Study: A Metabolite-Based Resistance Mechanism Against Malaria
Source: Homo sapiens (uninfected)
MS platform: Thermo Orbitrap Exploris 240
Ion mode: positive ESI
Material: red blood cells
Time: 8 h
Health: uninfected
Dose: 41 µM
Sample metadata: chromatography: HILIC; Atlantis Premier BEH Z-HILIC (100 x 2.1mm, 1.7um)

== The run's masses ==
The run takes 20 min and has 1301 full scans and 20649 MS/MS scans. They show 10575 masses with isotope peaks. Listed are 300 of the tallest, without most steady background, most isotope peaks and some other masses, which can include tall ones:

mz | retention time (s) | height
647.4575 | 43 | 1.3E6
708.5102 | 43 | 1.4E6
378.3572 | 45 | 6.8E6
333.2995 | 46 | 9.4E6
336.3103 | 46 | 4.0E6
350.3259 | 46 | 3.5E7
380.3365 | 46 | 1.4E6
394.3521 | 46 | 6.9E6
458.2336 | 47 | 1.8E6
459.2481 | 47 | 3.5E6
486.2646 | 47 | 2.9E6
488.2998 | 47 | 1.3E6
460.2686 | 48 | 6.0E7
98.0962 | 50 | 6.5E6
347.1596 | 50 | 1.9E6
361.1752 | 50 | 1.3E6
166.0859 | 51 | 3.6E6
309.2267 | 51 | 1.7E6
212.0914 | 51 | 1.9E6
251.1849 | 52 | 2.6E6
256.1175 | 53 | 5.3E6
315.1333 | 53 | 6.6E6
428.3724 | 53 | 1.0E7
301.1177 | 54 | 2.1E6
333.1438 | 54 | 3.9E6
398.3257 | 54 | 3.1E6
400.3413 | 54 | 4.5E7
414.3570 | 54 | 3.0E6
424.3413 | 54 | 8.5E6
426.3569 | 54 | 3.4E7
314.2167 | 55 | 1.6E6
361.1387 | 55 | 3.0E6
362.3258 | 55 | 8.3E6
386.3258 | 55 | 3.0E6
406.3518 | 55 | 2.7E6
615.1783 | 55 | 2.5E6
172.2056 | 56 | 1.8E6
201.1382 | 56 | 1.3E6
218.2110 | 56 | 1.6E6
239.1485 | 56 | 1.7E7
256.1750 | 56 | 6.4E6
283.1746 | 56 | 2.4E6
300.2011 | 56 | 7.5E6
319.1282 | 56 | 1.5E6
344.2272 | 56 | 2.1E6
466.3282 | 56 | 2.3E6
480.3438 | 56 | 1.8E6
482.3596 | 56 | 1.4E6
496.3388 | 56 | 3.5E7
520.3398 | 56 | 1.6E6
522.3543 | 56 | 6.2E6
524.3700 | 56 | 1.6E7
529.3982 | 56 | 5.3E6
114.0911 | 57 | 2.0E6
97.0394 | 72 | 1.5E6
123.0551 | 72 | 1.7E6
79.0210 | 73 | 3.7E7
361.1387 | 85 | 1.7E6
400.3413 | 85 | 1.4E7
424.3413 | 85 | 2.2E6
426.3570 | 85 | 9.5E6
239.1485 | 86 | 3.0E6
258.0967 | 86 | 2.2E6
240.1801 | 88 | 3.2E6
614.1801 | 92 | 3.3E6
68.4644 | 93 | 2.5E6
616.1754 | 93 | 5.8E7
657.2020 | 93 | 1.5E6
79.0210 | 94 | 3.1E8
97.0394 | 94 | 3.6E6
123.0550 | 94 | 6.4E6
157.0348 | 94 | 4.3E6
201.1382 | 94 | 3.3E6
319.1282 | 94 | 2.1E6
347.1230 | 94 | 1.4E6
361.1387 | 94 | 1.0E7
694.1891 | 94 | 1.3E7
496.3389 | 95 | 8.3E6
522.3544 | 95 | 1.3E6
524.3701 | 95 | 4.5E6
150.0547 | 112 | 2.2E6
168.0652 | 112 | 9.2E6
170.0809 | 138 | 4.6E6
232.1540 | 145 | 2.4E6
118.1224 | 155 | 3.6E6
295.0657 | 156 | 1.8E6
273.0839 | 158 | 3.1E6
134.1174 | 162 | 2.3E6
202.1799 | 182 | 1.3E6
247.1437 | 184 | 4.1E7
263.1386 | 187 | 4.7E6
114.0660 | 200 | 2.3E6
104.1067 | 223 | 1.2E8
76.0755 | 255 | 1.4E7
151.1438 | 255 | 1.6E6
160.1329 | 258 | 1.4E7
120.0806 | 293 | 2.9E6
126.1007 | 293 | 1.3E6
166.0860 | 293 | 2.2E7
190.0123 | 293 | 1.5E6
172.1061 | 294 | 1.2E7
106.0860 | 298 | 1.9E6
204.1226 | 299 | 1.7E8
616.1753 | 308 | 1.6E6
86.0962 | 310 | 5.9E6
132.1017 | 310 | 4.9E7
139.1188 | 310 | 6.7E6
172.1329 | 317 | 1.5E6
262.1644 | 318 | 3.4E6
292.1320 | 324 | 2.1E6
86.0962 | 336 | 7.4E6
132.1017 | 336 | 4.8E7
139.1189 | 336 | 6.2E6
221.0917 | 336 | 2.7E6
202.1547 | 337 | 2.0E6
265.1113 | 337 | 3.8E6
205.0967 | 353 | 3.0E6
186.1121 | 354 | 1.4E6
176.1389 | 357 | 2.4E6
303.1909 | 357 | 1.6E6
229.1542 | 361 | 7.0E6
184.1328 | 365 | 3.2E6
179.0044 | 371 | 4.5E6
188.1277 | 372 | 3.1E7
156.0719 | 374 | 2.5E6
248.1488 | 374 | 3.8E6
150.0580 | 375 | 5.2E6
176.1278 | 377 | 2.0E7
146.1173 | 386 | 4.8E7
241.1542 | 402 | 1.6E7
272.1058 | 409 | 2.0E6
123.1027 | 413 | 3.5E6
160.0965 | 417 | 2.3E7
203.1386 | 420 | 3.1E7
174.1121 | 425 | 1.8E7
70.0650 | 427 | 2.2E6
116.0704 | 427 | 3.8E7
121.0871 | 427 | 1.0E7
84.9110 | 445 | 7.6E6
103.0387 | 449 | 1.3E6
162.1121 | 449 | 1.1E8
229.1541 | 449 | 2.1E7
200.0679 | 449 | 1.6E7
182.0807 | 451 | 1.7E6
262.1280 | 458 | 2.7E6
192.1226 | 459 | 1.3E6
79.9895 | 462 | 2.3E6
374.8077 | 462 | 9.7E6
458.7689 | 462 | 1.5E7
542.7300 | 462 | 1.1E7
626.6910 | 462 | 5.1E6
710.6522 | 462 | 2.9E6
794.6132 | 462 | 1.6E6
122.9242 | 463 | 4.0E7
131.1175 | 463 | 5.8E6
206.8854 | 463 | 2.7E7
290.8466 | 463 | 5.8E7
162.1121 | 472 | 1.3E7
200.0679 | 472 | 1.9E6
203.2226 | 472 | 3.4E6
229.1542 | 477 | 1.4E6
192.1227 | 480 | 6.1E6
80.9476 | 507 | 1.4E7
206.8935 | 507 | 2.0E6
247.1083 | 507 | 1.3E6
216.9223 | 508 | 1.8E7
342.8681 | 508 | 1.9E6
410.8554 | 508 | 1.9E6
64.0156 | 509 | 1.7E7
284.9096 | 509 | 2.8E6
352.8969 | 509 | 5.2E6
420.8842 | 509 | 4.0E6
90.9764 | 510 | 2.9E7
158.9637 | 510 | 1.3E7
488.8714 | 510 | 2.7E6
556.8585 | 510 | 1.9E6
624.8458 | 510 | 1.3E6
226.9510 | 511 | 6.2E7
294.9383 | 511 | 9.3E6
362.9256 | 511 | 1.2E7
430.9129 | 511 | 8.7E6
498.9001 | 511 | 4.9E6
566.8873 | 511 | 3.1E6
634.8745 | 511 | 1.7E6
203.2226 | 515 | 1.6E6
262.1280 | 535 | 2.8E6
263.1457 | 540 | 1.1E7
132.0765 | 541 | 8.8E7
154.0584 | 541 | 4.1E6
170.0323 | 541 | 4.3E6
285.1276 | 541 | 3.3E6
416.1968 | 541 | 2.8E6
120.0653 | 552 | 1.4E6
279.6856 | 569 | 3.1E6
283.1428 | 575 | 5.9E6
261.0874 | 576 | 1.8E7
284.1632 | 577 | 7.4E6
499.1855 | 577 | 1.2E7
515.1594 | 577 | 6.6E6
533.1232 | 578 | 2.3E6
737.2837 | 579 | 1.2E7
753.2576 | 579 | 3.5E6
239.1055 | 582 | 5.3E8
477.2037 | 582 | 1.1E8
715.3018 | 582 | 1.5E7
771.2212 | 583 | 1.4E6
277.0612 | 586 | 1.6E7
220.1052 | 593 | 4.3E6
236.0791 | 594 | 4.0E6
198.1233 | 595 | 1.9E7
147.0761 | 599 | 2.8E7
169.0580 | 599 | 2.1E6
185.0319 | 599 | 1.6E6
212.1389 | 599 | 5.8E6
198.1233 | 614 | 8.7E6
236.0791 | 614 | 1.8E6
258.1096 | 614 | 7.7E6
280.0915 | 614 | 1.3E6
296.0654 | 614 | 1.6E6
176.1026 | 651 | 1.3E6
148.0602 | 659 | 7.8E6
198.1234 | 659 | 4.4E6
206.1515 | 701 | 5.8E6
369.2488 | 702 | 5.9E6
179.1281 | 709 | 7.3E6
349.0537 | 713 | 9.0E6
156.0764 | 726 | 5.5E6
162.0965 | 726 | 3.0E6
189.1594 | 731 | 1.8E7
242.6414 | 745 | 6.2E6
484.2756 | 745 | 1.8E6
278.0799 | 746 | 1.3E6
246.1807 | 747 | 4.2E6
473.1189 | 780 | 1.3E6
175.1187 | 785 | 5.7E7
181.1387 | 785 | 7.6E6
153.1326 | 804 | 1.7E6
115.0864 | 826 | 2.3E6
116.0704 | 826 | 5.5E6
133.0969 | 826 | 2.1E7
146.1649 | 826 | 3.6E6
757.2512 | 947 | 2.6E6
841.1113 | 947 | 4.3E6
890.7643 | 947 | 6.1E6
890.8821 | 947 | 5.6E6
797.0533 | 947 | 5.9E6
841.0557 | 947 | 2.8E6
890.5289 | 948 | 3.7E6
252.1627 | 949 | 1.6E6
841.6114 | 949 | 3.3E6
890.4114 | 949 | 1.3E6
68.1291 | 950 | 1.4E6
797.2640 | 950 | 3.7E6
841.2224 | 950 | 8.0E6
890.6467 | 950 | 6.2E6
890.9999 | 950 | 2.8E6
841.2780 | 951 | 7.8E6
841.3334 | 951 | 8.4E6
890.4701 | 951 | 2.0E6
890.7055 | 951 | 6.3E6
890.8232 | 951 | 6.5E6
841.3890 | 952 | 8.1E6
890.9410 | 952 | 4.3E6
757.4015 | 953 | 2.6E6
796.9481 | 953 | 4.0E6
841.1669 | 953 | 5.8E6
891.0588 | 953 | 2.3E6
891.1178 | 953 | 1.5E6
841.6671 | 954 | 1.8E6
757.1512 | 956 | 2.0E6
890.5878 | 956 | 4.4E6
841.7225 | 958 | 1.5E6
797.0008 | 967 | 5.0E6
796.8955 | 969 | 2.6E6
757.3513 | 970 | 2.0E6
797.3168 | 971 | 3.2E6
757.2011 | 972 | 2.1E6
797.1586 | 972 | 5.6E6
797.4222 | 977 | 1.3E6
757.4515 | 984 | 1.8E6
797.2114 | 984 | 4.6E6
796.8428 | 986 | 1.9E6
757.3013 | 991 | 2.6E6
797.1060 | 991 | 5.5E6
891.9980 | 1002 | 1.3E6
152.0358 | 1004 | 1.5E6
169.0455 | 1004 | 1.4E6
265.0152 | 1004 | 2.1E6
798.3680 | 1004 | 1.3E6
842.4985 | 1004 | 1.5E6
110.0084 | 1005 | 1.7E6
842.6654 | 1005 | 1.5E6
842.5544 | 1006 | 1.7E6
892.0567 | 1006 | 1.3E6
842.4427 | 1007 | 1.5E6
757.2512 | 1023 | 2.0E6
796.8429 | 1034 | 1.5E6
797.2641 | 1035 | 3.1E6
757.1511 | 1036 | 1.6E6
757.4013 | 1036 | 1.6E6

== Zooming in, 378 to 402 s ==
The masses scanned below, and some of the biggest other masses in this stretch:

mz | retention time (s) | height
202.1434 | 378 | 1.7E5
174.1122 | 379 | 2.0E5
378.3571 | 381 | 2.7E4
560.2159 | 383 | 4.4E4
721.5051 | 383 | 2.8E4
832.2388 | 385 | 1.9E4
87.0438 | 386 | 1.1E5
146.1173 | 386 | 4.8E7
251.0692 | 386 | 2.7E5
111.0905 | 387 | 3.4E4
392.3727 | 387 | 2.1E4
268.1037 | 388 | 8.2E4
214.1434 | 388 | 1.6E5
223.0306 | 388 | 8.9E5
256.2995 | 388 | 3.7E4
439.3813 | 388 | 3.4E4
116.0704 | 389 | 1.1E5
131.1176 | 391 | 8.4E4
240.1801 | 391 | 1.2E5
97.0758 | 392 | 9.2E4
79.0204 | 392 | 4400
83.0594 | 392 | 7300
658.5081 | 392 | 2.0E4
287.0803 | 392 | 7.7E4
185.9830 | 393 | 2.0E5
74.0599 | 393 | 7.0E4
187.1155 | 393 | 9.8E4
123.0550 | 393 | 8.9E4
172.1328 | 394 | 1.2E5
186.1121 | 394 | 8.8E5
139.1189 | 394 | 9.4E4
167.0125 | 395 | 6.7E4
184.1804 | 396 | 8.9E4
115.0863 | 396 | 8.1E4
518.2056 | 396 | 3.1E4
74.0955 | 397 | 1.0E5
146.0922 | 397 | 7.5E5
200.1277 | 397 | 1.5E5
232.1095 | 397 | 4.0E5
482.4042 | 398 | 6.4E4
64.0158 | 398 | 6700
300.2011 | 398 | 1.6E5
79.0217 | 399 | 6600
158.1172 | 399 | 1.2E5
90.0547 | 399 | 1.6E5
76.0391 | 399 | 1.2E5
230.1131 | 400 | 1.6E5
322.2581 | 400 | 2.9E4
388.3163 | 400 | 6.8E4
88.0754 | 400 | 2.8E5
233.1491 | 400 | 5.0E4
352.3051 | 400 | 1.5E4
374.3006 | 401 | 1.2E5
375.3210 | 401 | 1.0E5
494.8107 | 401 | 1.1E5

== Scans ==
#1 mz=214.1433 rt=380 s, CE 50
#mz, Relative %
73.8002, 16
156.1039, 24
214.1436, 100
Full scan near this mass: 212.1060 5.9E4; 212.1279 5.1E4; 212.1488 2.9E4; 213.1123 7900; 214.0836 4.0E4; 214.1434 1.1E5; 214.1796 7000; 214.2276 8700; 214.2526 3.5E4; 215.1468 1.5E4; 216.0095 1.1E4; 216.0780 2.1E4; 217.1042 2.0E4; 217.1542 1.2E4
The ion is C11H20NO3+. A better scan would help confirm this.

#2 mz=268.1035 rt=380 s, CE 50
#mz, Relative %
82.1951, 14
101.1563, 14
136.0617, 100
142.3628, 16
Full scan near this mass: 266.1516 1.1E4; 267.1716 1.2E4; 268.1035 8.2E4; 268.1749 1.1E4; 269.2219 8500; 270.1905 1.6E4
C10H14N5O4+; most likely C10H13N5O4 as [M+H]+. No structure assigned. A better scan would help confirm this.
Ranked candidates for C10H13N5O4 [M+H]+: 0.22 2-(hydroxymethyl)-5-(2-imino-1H-purin-9-yl)oxolane-3,4-diol, N=c1nc2c(c[nH]1)ncn2C1OC(CO)C(O)C1O; 0.04 Adenosine, Nc1ncnc2c1ncn2C1OC(CO)C(O)C1O; 0.04 2-(6-aminopurin-9-yl)oxane-3,4,5-triol, Nc1ncnc2c1ncn2C1OCC(O)C(O)C1O; 0.04 Nc1nncc2c1ncn2C1OC(CO)C(O)C1O; 0.66 none of these
Annotated peaks: m/z 136.0617 C5H6N5+

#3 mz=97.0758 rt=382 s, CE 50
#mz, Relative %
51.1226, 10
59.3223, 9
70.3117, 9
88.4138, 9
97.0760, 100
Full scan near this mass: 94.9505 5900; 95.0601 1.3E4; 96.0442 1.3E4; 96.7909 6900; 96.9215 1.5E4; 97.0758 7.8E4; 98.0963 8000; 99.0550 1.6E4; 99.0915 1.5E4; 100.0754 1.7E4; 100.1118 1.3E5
The ion is C5H9N2+. A better scan would help confirm this.

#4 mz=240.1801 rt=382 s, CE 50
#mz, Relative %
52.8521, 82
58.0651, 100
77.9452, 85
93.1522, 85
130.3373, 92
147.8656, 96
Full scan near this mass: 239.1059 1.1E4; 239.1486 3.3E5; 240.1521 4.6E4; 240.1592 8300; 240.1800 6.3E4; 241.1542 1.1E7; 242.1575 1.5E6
Ion formula probably C10H26NO5+. Some main peaks are unassigned, so the spectrum may be mixed.

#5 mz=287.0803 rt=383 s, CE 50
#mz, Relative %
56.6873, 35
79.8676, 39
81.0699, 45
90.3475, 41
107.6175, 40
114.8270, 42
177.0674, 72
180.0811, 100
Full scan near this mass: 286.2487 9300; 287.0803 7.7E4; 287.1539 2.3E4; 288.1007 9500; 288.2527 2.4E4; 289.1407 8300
Ion formula probably C9H21O6P2+.

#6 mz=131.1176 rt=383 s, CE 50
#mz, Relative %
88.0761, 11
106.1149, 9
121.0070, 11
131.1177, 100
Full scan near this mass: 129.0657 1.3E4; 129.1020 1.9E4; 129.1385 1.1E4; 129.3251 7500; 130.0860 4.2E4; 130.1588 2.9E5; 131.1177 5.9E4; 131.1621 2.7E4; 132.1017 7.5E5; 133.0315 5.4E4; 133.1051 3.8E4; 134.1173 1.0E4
Ion formula probably C6H15N2O+.

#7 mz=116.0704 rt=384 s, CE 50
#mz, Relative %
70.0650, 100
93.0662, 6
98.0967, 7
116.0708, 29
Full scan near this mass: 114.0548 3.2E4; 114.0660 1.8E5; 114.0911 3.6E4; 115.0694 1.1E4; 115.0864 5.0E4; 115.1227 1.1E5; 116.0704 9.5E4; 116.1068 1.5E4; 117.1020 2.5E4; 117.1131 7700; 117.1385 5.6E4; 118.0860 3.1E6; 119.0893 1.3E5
C5H10NO2+; most likely C5H9NO2 as [M+H]+. No structure assigned. Likely class: Carboxylic acids and derivatives.
Ranked candidates for C5H9NO2 [M+H]+: 0.37 Proline, O=C(O)C1CCCN1; 0.63 none of these
Annotated peaks: m/z 116.0708 C5H10NO2+ (precursor); m/z 70.0650 C4H8N+ loss of CH2O2

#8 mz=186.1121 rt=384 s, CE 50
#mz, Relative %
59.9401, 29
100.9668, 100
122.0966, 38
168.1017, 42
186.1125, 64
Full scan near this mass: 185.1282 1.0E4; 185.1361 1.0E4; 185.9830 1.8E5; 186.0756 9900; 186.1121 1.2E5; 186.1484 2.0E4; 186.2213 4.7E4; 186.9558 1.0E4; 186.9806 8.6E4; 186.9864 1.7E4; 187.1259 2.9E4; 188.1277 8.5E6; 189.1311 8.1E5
Ion formula probably C9H16NO3+. The spectrum may be mixed.

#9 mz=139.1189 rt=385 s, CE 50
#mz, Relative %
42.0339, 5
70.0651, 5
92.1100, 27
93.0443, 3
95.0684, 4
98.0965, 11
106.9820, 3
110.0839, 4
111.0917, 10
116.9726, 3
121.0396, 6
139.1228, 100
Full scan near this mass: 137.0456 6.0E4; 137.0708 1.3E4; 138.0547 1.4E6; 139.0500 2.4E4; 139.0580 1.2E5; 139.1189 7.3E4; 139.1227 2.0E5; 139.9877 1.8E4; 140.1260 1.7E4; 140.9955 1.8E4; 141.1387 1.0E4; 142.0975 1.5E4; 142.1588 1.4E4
Formula: undetermined. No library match. The spectrum may be mixed.

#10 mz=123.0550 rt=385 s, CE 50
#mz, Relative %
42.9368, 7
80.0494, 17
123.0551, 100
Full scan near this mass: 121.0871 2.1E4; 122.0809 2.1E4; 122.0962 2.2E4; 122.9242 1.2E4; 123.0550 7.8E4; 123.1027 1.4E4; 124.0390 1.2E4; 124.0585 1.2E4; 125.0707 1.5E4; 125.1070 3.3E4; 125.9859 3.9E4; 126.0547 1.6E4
C6H7N2O+; most likely C6H6N2O as [M+H]+. No structure assigned. A better scan would help confirm this.
Ranked candidates for C6H6N2O [M+H]+: 0.37 Nicotinamide, NC(=O)c1cccnc1; 0.08 Isonicotinamide, NC(=O)c1ccncc1; 0.07 4H-pyrrolo[1,2-e][1,2,5]oxadiazine, C1=NOc2cccn2C1; 0.48 none of these
Annotated peaks: m/z 123.0551 C6H7N2O+ (precursor); m/z 80.0494 C5H6N+ loss of HNCO

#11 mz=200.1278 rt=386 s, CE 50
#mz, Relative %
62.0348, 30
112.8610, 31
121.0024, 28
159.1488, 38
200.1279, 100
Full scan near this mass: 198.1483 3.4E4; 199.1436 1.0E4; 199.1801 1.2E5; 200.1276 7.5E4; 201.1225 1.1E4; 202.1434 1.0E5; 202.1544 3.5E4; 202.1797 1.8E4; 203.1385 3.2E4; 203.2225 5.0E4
Ion formula probably C10H18NO3+.

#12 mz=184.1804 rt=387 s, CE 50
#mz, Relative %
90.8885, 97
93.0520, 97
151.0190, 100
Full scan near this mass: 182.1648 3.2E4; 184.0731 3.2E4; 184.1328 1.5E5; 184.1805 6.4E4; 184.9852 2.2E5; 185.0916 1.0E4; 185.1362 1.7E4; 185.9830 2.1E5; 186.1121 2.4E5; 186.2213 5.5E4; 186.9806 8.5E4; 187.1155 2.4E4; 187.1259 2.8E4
The ion is C10H22N3+. A better scan would help confirm this. The spectrum may be mixed.

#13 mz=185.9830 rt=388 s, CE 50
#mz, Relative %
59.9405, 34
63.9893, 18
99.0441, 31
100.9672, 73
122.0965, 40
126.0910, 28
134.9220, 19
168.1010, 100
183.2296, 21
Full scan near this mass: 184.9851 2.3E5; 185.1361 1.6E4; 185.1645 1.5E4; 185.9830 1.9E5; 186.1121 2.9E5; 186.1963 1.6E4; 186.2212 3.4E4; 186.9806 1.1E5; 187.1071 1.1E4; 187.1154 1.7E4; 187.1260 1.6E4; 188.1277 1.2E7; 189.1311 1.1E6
Reads as inorganic or metal-containing ion. A better scan would help confirm this. The spectrum may be mixed.

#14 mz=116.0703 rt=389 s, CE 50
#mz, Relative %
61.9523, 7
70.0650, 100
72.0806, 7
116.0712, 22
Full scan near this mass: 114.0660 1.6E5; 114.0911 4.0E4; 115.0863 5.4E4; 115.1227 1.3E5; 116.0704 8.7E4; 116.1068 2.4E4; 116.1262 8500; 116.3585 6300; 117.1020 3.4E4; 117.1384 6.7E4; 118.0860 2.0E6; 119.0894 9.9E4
C5H10NO2+; most likely C5H9NO2 as [M+H]+. No structure assigned. Likely class: Carboxylic acids and derivatives.
Ranked candidates for C5H9NO2 [M+H]+: 0.37 Proline, O=C(O)C1CCCN1; 0.04 Allylglycine, C=CCC(N)C(=O)O; 0.59 none of these
Annotated peaks: m/z 116.0712 C5H10NO2+ (precursor); m/z 72.0806 C4H10N+ loss of CO2; m/z 70.0650 C4H8N+ loss of CH2O2

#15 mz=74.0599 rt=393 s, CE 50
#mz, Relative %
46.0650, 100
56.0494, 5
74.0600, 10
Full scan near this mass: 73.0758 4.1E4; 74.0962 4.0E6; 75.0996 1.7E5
C3H8NO+; most likely C3H7NO as [M+H]+. No structure assigned. The spectrum may be mixed.
Ranked candidates for C3H7NO [M+H]+: 0.49 Dimethylformamide, CN(C)C=O; 0.11 N-Methylacetamide, CNC(C)=O; 0.40 none of these
Annotated peaks: m/z 74.0600 C3H8NO+ (precursor); m/z 56.0494 C3H6N+ loss of H2O; m/z 46.0650 C2H8N+ loss of CO

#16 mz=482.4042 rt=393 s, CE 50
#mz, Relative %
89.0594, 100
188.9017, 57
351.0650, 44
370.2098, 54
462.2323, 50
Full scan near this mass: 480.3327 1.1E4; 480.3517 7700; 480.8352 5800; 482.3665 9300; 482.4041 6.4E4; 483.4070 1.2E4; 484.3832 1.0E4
Ion formula probably C25H56NO7+. A better scan would help confirm this. Some main peaks are unassigned, so the spectrum may be mixed.

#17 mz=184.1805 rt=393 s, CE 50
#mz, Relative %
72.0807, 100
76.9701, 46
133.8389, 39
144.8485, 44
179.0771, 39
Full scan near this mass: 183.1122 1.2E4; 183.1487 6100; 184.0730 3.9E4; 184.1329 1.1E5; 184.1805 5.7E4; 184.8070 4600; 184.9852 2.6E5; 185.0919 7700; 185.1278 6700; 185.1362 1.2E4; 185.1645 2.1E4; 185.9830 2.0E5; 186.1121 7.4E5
Ion formula probably C10H22N3+. The spectrum may be mixed.

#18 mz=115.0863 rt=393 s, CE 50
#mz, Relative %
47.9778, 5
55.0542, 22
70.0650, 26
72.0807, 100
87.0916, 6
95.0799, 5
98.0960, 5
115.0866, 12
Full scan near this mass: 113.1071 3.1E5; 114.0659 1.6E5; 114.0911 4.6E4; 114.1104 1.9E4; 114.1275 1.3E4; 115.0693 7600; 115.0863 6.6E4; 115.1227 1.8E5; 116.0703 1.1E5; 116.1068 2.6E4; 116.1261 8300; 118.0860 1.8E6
C5H11N2O+; most likely C5H10N2O as [M+H]+. No structure assigned. The spectrum may be mixed.
Annotated peaks: m/z 115.0866 C5H11N2O+ (precursor); m/z 87.0916 C4H11N2+ loss of CO; m/z 72.0807 C4H10N+ loss of HNCO; m/z 70.0650 C4H8N+ loss of CH3NO; m/z 55.0542 C4H7+ loss of CH4N2O

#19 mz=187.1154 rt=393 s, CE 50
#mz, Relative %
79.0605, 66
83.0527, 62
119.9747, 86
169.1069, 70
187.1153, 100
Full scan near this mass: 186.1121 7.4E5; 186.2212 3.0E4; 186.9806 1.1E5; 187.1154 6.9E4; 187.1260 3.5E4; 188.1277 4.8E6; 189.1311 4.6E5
The ion is C9H16NO3+. The selected precursor is its M+1 isotope peak. The spectrum may be mixed.

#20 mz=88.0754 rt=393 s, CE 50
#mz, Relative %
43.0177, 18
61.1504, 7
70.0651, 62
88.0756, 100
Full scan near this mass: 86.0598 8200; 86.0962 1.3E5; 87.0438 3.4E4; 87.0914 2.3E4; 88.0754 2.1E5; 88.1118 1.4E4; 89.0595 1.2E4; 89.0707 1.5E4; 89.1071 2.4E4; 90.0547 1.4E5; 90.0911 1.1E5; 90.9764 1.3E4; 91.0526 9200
C4H10NO+; most likely C4H9NO as [M+H]+. No structure assigned.
Ranked candidates for C4H9NO [M+H]+: 0.12 Dimethylacetamide, CC(=O)N(C)C; 0.07 3-aminobutan-2-one, CC(=O)C(C)N; 0.04 pyrrolidin-3-ol, OC1CCNC1; 0.03 2-(1-Aziridinyl)ethanol, OCCN1CC1; 0.74 none of these
Annotated peaks: m/z 88.0756 C4H10NO+ (precursor); m/z 70.0651 C4H8N+ loss of H2O; m/z 43.0177 C2H3O+ loss of C2H7N

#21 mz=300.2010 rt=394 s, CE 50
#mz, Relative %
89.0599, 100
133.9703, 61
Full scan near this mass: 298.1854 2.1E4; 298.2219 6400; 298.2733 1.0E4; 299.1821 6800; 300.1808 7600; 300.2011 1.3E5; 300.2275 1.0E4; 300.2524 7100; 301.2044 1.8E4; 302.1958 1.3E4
Ion formula probably C12H30NO7+. This ion alone may not settle the call.
Annotated peaks: m/z 89.0599 C4H9O2+

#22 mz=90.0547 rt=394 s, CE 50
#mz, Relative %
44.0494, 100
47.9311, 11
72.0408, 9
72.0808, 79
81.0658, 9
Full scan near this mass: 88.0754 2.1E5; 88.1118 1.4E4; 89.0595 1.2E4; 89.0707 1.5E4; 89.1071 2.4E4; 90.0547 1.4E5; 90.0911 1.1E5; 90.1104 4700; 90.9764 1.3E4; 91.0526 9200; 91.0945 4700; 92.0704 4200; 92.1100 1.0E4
C3H8NO2+; most likely C3H7NO2 as [M+H]+. No structure assigned.
Ranked candidates for C3H7NO2 [M+H]+: 0.49 beta-Alanine, NCCC(=O)O; 0.51 none of these
Annotated peaks: m/z 44.0494 C2H6N+ loss of CH2O2

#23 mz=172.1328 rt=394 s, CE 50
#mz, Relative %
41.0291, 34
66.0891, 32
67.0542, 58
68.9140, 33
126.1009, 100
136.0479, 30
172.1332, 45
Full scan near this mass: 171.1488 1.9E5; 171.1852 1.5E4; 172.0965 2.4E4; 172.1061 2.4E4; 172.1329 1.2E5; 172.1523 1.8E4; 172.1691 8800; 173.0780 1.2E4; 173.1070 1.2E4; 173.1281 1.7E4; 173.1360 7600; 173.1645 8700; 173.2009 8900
The ion is C9H18NO2+. A better scan would help confirm this. Some main peaks are unassigned, so the spectrum may be mixed.

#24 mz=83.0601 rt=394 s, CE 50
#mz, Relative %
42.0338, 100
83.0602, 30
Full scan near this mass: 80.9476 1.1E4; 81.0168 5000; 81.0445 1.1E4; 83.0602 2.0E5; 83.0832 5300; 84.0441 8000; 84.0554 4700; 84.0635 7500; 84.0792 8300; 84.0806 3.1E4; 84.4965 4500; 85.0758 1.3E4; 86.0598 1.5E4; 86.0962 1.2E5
The ion is C4H7N2+. A better scan would help confirm this.
Annotated peaks: m/z 83.0602 C4H7N2+ (precursor); m/z 42.0338 C2H4N+ loss of C2H3N

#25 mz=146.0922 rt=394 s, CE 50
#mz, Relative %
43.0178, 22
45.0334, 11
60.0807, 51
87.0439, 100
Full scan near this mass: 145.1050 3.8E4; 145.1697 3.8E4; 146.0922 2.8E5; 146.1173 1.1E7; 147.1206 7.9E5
Tentatively 4-guanidinobutanoic acid, NC(N)=NCCCC(=O)O (C5H11N3O2, [M+H]+). Likely class: Carboxylic acids and derivatives. The spectrum may be mixed.
Ranked candidates for C5H11N3O2 [M+H]+: 0.63 4-guanidinobutanoic acid, NC(N)=NCCCC(=O)O; 0.37 none of these
Annotated peaks: m/z 87.0439 C4H7O2+ loss of CH5N3; m/z 60.0807 C3H10N+ loss of C2H2N2O2; m/z 45.0334 C2H5O+; m/z 43.0178 C2H3O+

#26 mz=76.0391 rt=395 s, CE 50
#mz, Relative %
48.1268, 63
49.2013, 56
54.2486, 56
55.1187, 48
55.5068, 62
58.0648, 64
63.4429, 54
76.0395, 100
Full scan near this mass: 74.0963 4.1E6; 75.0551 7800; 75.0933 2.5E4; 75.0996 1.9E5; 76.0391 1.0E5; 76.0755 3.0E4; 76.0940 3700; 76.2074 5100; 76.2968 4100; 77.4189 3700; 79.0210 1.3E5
Ion formula probably C2H6NO2+. A better scan would help confirm this. Some main peaks are unassigned, so the spectrum may be mixed.

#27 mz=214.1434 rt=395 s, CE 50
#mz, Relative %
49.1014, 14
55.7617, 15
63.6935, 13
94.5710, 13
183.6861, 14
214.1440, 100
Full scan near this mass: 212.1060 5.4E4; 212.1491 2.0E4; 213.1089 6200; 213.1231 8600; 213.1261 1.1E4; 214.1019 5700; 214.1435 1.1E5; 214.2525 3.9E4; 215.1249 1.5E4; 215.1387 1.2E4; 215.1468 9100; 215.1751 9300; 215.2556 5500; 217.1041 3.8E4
Ion formula probably C11H20NO3+. A better scan would help confirm this.

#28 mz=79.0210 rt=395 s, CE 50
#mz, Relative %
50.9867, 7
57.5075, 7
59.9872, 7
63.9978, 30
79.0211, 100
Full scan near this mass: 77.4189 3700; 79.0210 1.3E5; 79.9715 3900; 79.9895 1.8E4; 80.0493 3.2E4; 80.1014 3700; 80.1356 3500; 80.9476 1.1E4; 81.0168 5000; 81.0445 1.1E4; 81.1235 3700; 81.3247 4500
C2H7OS+; most likely C2H6OS as [M+H]+. No structure assigned.
Ranked candidates for C2H6OS [M+H]+: 0.37 Dimethyl sulfoxide, C[S+](C)[O-]; 0.06 2-Mercaptoethanol, OCCS; 0.04 C=S(C)O; 0.03 sulfanyloxyethane, CCOS; 0.50 none of these

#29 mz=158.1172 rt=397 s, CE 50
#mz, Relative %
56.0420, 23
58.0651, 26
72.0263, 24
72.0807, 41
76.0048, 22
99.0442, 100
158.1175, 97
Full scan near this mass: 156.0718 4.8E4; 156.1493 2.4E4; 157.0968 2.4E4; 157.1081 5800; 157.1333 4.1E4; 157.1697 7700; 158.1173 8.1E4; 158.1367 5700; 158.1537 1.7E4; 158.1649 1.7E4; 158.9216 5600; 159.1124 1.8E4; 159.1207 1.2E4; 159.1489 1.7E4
The ion is C8H16NO2+.
Ranked candidates for C8H16NO2 [M]+: 0.15 trimethyl(2-prop-2-enoyloxyethyl)azanium, C=CC(=O)OCC[N+](C)(C)C; 0.85 none of these
Annotated peaks: m/z 158.1175 C8H16NO2+ (precursor); m/z 99.0442 C5H7O2+ loss of C3H9N; m/z 72.0807 C4H10N+ loss of C4H6O2; m/z 58.0651 C3H8N+

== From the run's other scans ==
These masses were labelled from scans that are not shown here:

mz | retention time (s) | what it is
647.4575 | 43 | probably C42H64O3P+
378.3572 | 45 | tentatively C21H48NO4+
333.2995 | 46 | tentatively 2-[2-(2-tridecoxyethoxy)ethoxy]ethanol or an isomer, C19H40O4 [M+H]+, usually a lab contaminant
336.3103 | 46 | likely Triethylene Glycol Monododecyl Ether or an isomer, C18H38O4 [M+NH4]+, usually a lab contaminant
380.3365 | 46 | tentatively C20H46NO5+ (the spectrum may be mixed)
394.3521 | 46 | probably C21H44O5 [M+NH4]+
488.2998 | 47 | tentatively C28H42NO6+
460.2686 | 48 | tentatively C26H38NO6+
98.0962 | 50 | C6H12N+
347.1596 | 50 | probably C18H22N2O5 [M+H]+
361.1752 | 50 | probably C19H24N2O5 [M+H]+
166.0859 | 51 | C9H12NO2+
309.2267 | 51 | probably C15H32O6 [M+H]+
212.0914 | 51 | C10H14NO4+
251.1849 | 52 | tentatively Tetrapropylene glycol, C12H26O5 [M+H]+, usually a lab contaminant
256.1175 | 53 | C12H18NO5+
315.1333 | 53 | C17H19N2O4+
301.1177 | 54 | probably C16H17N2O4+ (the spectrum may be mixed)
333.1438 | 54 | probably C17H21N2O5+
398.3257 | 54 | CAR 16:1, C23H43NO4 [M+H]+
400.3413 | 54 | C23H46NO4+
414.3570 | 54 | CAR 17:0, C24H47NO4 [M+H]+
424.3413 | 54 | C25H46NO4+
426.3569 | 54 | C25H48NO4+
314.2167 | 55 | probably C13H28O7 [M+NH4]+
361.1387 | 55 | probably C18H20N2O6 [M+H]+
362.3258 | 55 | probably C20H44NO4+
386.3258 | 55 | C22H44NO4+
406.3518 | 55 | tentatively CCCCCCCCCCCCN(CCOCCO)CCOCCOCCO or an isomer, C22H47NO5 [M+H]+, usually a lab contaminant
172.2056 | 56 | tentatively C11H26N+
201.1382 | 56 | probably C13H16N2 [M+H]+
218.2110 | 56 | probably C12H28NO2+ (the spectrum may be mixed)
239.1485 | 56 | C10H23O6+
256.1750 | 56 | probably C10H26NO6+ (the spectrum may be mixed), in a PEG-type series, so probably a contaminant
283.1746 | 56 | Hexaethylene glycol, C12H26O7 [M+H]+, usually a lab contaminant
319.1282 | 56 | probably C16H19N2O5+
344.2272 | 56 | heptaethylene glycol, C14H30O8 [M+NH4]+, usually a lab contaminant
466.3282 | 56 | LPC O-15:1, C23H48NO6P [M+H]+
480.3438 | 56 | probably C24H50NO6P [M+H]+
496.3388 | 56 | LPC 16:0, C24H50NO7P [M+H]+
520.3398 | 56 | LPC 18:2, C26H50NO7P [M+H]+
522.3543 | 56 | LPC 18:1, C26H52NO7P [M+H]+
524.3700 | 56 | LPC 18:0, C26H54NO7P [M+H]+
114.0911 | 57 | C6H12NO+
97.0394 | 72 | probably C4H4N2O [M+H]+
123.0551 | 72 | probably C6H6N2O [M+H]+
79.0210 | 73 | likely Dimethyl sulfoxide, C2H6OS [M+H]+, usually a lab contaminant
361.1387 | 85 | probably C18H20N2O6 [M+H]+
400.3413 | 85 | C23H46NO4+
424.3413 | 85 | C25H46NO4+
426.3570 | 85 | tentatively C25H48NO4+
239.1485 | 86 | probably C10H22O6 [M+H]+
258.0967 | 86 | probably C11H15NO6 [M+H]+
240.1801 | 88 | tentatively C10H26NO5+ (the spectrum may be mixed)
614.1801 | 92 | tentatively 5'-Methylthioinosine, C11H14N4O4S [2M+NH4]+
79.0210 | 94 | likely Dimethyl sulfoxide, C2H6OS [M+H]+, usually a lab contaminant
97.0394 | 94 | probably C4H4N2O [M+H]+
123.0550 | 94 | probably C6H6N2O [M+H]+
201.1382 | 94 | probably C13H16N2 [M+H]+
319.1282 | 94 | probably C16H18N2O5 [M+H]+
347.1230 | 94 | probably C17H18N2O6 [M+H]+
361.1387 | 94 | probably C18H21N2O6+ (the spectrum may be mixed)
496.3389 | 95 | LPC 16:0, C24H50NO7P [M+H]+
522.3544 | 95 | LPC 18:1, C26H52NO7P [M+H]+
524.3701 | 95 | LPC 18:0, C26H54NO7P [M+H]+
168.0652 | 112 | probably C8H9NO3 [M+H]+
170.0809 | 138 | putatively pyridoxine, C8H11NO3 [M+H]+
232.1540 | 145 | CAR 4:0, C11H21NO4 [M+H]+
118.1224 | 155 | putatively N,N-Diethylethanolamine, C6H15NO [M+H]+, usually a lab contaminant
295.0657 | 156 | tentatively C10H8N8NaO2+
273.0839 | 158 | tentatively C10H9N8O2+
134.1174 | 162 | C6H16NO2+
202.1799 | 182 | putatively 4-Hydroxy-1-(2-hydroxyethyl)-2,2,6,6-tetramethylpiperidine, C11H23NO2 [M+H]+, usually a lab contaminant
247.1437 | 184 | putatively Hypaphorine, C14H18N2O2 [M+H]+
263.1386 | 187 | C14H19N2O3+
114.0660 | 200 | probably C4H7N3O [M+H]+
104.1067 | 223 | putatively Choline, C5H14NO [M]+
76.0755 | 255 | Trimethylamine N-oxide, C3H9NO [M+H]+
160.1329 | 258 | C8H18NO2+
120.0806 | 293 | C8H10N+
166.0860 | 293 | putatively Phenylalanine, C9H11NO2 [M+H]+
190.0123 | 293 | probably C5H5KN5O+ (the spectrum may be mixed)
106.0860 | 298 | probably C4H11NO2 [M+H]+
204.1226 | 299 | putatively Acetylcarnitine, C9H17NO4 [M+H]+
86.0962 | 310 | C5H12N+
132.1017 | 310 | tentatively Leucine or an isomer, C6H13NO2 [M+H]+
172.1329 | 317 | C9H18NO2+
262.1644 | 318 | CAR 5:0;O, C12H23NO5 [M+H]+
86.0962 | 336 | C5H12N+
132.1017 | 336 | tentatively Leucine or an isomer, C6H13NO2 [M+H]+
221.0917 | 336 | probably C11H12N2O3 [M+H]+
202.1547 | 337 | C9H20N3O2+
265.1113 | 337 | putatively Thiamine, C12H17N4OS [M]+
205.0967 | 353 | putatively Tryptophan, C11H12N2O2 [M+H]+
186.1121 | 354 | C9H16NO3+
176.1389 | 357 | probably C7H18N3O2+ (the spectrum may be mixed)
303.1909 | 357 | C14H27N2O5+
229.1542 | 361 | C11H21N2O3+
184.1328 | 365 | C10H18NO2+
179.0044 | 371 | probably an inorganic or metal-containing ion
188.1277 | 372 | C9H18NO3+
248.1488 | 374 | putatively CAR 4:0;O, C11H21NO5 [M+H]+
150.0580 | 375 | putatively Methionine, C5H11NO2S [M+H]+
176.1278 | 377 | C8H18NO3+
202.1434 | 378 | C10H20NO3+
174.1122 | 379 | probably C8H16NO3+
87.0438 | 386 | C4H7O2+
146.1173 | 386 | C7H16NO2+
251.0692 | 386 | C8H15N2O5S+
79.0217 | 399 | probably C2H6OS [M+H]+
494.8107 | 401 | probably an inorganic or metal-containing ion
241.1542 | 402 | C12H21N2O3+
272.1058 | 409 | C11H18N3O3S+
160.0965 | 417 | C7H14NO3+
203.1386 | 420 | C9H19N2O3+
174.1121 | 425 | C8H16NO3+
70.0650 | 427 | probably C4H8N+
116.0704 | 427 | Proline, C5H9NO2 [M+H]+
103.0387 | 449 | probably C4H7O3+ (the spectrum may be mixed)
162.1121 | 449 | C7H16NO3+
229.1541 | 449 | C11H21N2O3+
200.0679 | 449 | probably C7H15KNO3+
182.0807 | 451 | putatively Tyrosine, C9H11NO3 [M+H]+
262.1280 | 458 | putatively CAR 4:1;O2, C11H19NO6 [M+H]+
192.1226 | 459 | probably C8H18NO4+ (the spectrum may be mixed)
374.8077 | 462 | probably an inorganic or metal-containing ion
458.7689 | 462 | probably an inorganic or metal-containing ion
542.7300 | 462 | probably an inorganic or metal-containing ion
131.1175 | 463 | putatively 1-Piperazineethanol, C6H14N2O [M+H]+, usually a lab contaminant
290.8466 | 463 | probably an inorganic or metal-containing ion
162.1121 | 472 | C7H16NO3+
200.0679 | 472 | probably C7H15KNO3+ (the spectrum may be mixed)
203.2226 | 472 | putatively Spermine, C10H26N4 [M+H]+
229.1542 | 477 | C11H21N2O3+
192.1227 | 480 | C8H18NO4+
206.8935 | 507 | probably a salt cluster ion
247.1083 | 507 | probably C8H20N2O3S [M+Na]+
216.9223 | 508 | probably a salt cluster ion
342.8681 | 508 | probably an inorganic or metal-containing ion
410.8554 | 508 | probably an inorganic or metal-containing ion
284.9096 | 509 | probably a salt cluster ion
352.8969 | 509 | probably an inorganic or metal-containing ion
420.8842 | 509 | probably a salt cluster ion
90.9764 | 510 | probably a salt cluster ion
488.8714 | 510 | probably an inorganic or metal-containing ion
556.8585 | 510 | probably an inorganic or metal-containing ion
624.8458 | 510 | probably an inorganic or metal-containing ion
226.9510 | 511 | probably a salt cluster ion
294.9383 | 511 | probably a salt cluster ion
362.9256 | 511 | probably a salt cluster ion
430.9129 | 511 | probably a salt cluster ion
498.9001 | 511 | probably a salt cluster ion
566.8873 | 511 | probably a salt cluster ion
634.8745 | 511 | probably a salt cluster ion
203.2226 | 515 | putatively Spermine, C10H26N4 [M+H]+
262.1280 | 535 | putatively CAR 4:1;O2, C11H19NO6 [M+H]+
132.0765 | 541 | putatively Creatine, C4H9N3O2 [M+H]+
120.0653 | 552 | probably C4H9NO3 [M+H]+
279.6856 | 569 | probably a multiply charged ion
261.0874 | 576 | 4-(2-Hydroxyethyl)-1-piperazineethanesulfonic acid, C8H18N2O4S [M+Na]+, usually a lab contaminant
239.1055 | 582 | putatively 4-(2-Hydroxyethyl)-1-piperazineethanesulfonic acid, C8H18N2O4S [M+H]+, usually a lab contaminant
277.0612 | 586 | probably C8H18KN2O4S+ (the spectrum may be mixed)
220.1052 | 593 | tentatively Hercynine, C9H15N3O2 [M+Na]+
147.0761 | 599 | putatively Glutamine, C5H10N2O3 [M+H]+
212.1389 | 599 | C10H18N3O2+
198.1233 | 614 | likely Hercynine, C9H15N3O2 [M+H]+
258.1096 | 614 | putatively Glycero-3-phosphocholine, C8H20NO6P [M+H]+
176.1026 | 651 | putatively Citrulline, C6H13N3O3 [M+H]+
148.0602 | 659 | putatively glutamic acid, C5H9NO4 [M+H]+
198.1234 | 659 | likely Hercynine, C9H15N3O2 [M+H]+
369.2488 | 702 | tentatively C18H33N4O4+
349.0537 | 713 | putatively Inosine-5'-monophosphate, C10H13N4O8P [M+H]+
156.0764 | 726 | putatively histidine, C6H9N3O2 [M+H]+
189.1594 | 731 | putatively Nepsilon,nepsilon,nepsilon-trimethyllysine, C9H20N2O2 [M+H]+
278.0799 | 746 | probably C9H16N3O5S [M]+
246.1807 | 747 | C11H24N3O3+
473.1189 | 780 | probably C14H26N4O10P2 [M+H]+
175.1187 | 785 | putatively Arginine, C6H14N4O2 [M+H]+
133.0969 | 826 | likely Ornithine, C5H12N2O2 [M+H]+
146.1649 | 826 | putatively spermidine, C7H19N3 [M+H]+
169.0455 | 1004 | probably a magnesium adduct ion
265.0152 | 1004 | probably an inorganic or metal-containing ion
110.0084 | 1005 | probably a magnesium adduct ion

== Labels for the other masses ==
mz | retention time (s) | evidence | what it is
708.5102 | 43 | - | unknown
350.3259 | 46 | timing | probably [M+NH4]+ of the molecule that gives 333.2995 (tentatively 2-[2-(2-tridecoxyethoxy)ethoxy]ethanol or an isomer), usually a lab contaminant
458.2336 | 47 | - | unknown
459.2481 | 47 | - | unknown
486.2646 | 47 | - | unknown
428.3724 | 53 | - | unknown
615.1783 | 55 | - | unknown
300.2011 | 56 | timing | probably [M+NH4]+ of the molecule that gives 283.1746 (Hexaethylene glycol), usually a lab contaminant
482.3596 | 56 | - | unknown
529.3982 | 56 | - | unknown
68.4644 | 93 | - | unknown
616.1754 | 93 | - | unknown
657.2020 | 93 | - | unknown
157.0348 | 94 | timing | probably [2M+H]+ of the molecule that gives 79.0210 (likely Dimethyl sulfoxide), usually a lab contaminant
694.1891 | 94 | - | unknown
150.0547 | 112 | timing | probably [M+H-H2O]+ of the molecule that gives 168.0652 (C8H9NO3)
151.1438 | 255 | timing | probably [2M+H]+ of the molecule that gives 76.0755 (Trimethylamine N-oxide)
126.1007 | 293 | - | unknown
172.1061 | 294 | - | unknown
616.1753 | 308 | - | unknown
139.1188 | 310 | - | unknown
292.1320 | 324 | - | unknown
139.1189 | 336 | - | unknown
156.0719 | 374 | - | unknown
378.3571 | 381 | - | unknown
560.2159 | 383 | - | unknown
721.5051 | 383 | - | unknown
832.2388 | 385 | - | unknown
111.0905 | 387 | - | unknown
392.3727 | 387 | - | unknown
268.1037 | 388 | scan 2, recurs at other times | probably C10H13N5O4 [M+H]+ (perhaps background, or a peak's tail)
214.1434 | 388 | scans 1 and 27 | probably C11H20NO3+
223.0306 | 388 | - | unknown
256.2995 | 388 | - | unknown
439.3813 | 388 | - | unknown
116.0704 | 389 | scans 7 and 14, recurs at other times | probably C5H9NO2 [M+H]+ (perhaps background, or a peak's tail)
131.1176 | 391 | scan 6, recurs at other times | tentatively C6H15N2O+ (perhaps background, or a peak's tail)
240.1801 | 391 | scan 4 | tentatively C10H26NO5+ (the spectrum may be mixed)
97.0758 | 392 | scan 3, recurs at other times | probably C5H9N2+ (perhaps background, or a peak's tail)
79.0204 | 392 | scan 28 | probably C2H6OS [M+H]+
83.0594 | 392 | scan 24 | probably C4H7N2+
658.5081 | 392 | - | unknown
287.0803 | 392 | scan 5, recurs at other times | tentatively C9H21O6P2+ (perhaps background, or a peak's tail)
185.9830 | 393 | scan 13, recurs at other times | probably an inorganic or metal-containing ion (perhaps background, or a peak's tail)
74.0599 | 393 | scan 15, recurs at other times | probably C3H7NO [M+H]+ (the spectrum may be mixed) (perhaps background, or a peak's tail)
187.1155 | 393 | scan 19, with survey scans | probably an isotope peak of 186.1121
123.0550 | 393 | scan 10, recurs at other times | probably C6H6N2O [M+H]+ (perhaps background, or a peak's tail)
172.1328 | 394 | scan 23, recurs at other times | probably C9H18NO2+ (the spectrum may be mixed) (perhaps background, or a peak's tail)
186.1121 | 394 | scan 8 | tentatively C9H16NO3+ (the spectrum may be mixed)
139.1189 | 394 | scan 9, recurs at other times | unknown (perhaps background, or a peak's tail)
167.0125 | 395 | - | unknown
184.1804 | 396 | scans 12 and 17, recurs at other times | probably C10H22N3+ (the spectrum may be mixed) (perhaps background, or a peak's tail)
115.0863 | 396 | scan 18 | probably C5H10N2O [M+H]+ (the spectrum may be mixed)
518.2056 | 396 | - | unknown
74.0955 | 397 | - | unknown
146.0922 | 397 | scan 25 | tentatively 4-guanidinobutanoic acid, C5H11N3O2 [M+H]+ (the spectrum may be mixed)
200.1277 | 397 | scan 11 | tentatively C10H18NO3+
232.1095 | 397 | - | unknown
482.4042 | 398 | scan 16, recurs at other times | tentatively C25H56NO7+ (the spectrum may be mixed) (perhaps background, or a peak's tail)
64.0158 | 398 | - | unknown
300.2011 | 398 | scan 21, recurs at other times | tentatively C12H30NO7+ (perhaps background, or a peak's tail)
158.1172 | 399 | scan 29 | C8H16NO2+
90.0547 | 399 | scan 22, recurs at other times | probably C3H7NO2 [M+H]+ (perhaps background, or a peak's tail)
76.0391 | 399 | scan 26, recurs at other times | tentatively C2H6NO2+ (the spectrum may be mixed) (perhaps background, or a peak's tail)
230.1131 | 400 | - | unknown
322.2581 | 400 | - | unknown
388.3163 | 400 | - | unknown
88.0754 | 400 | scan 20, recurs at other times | probably C4H9NO [M+H]+ (perhaps background, or a peak's tail)
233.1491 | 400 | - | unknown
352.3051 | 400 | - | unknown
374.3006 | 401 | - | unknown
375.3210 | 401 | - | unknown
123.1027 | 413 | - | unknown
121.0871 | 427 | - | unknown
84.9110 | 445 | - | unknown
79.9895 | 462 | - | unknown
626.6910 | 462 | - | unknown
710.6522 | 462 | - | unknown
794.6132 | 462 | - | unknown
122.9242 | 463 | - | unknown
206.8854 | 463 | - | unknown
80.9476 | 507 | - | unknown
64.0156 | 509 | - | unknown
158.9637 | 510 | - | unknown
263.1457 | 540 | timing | probably [2M+H]+ of the molecule that gives 132.0765 (putatively Creatine)
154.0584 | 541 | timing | probably [M+Na]+ of the molecule that gives 132.0765 (putatively Creatine)
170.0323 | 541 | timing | probably [M+K]+ of the molecule that gives 132.0765 (putatively Creatine)
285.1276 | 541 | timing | probably [2M+Na]+ of the molecule that gives 132.0765 (putatively Creatine)
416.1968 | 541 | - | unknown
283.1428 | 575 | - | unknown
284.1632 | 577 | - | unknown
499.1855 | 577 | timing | probably [2M+Na]+ of the molecule that gives 261.0874 (C8H18N2O4S), usually a lab contaminant
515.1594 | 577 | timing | probably [2M+K]+ of the molecule that gives 261.0874 (C8H18N2O4S), usually a lab contaminant
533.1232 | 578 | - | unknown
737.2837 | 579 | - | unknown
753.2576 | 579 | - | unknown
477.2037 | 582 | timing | probably [2M+H]+ of the molecule that gives 239.1055 (C8H18N2O4S), usually a lab contaminant
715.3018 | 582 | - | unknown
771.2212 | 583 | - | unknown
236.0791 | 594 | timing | probably [M+K]+ of the molecule that gives 220.1052 (tentatively Hercynine)
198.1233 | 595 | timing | probably [M+H]+ of the molecule that gives 220.1052 (tentatively Hercynine)
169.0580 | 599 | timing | probably [M+Na]+ of the molecule that gives 147.0761 (putatively Glutamine)
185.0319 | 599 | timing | probably [M+K]+ of the molecule that gives 147.0761 (putatively Glutamine)
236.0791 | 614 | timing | probably [M+K]+ of the molecule that gives 198.1233 (likely Hercynine)
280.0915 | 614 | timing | probably [M+Na]+ of the molecule that gives 258.1096 (putatively Glycero-3-phosphocholine)
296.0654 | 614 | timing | probably [M+K]+ of the molecule that gives 258.1096 (putatively Glycero-3-phosphocholine)
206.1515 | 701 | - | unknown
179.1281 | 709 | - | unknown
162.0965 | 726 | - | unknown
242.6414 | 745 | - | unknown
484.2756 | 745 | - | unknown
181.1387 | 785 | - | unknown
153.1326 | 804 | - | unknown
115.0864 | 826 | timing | probably [M+H-H2O]+ of the molecule that gives 133.0969 (likely Ornithine)
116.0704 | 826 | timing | probably [M+H-NH3]+ of the molecule that gives 133.0969 (likely Ornithine)
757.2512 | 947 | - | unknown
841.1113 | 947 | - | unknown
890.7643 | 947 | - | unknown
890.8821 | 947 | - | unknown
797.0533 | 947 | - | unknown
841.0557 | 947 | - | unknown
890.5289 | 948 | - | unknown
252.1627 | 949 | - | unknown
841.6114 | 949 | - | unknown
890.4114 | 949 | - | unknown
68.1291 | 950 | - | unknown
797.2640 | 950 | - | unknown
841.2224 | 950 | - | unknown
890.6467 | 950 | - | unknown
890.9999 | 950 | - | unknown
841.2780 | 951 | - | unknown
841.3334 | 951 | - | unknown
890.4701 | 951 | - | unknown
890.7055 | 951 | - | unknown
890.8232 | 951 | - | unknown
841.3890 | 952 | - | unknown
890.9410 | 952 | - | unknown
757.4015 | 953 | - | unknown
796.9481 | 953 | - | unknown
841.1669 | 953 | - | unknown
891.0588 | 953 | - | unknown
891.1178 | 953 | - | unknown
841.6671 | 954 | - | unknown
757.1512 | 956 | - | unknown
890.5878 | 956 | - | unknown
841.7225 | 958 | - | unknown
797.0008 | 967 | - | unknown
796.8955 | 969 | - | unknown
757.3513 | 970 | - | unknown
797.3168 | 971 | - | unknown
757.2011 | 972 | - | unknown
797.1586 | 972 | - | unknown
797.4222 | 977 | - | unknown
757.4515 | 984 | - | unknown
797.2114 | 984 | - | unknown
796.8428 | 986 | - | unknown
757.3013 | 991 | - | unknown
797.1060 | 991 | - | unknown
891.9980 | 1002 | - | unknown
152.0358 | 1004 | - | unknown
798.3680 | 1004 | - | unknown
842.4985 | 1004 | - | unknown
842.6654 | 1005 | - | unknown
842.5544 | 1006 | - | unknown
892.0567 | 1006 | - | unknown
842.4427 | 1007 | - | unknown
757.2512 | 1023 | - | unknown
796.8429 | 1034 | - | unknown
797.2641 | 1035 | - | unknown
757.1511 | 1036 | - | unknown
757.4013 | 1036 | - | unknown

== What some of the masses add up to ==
- At 46 s, 2 masses probably come from one molecule, tentatively 2-[2-(2-tridecoxyethoxy)ethoxy]ethanol or an isomer (C19H40O4), usually a lab contaminant: 333.2995 [M+H]+ and 350.3259 [M+NH4]+.
- At 56 s, 2 masses probably come from one molecule, Hexaethylene glycol (C12H26O7), usually a lab contaminant: 283.1746 [M+H]+ and 300.2011 [M+NH4]+.
- At 94 s, 2 masses probably come from one molecule, likely Dimethyl sulfoxide (C2H6OS), usually a lab contaminant: 79.0210 [M+H]+ and 157.0348 [2M+H]+.
- At 112 s, 2 masses probably come from one molecule, C8H9NO3: 168.0652 [M+H]+ and 150.0547 [M+H-H2O]+.
- At 255 s, 2 masses probably come from one molecule, Trimethylamine N-oxide (C3H9NO): 76.0755 [M+H]+ and 151.1438 [2M+H]+.
- At 541 s, 5 masses probably come from one molecule, putatively Creatine (C4H9N3O2): 132.0765 [M+H]+, 154.0584 [M+Na]+, 170.0323 [M+K]+, 263.1457 [2M+H]+ and 285.1276 [2M+Na]+.
- At 576 s, 3 masses probably come from one molecule, 4-(2-Hydroxyethyl)-1-piperazineethanesulfonic acid (C8H18N2O4S), usually a lab contaminant: 261.0874 [M+Na]+, 499.1855 [2M+Na]+ and 515.1594 [2M+K]+.
- At 582 s, 2 masses probably come from one molecule, putatively 4-(2-Hydroxyethyl)-1-piperazineethanesulfonic acid (C8H18N2O4S), usually a lab contaminant: 239.1055 [M+H]+ and 477.2037 [2M+H]+.
- At 593 s, 3 masses probably come from one molecule, tentatively Hercynine (C9H15N3O2): 220.1052 [M+Na]+, 198.1233 [M+H]+ and 236.0791 [M+K]+.
- At 599 s, 3 masses probably come from one molecule, putatively Glutamine (C5H10N2O3): 147.0761 [M+H]+, 169.0580 [M+Na]+ and 185.0319 [M+K]+.
- At 614 s, 2 masses probably come from one molecule, likely Hercynine (C9H15N3O2): 198.1233 [M+H]+ and 236.0791 [M+K]+.
- At 614 s, 3 masses probably come from one molecule, putatively Glycero-3-phosphocholine (C8H20NO6P): 258.1096 [M+H]+, 280.0915 [M+Na]+ and 296.0654 [M+K]+.
- At 826 s, 3 masses probably come from one molecule, likely Ornithine (C5H12N2O2): 133.0969 [M+H]+, 115.0864 [M+H-H2O]+ and 116.0704 [M+H-NH3]+.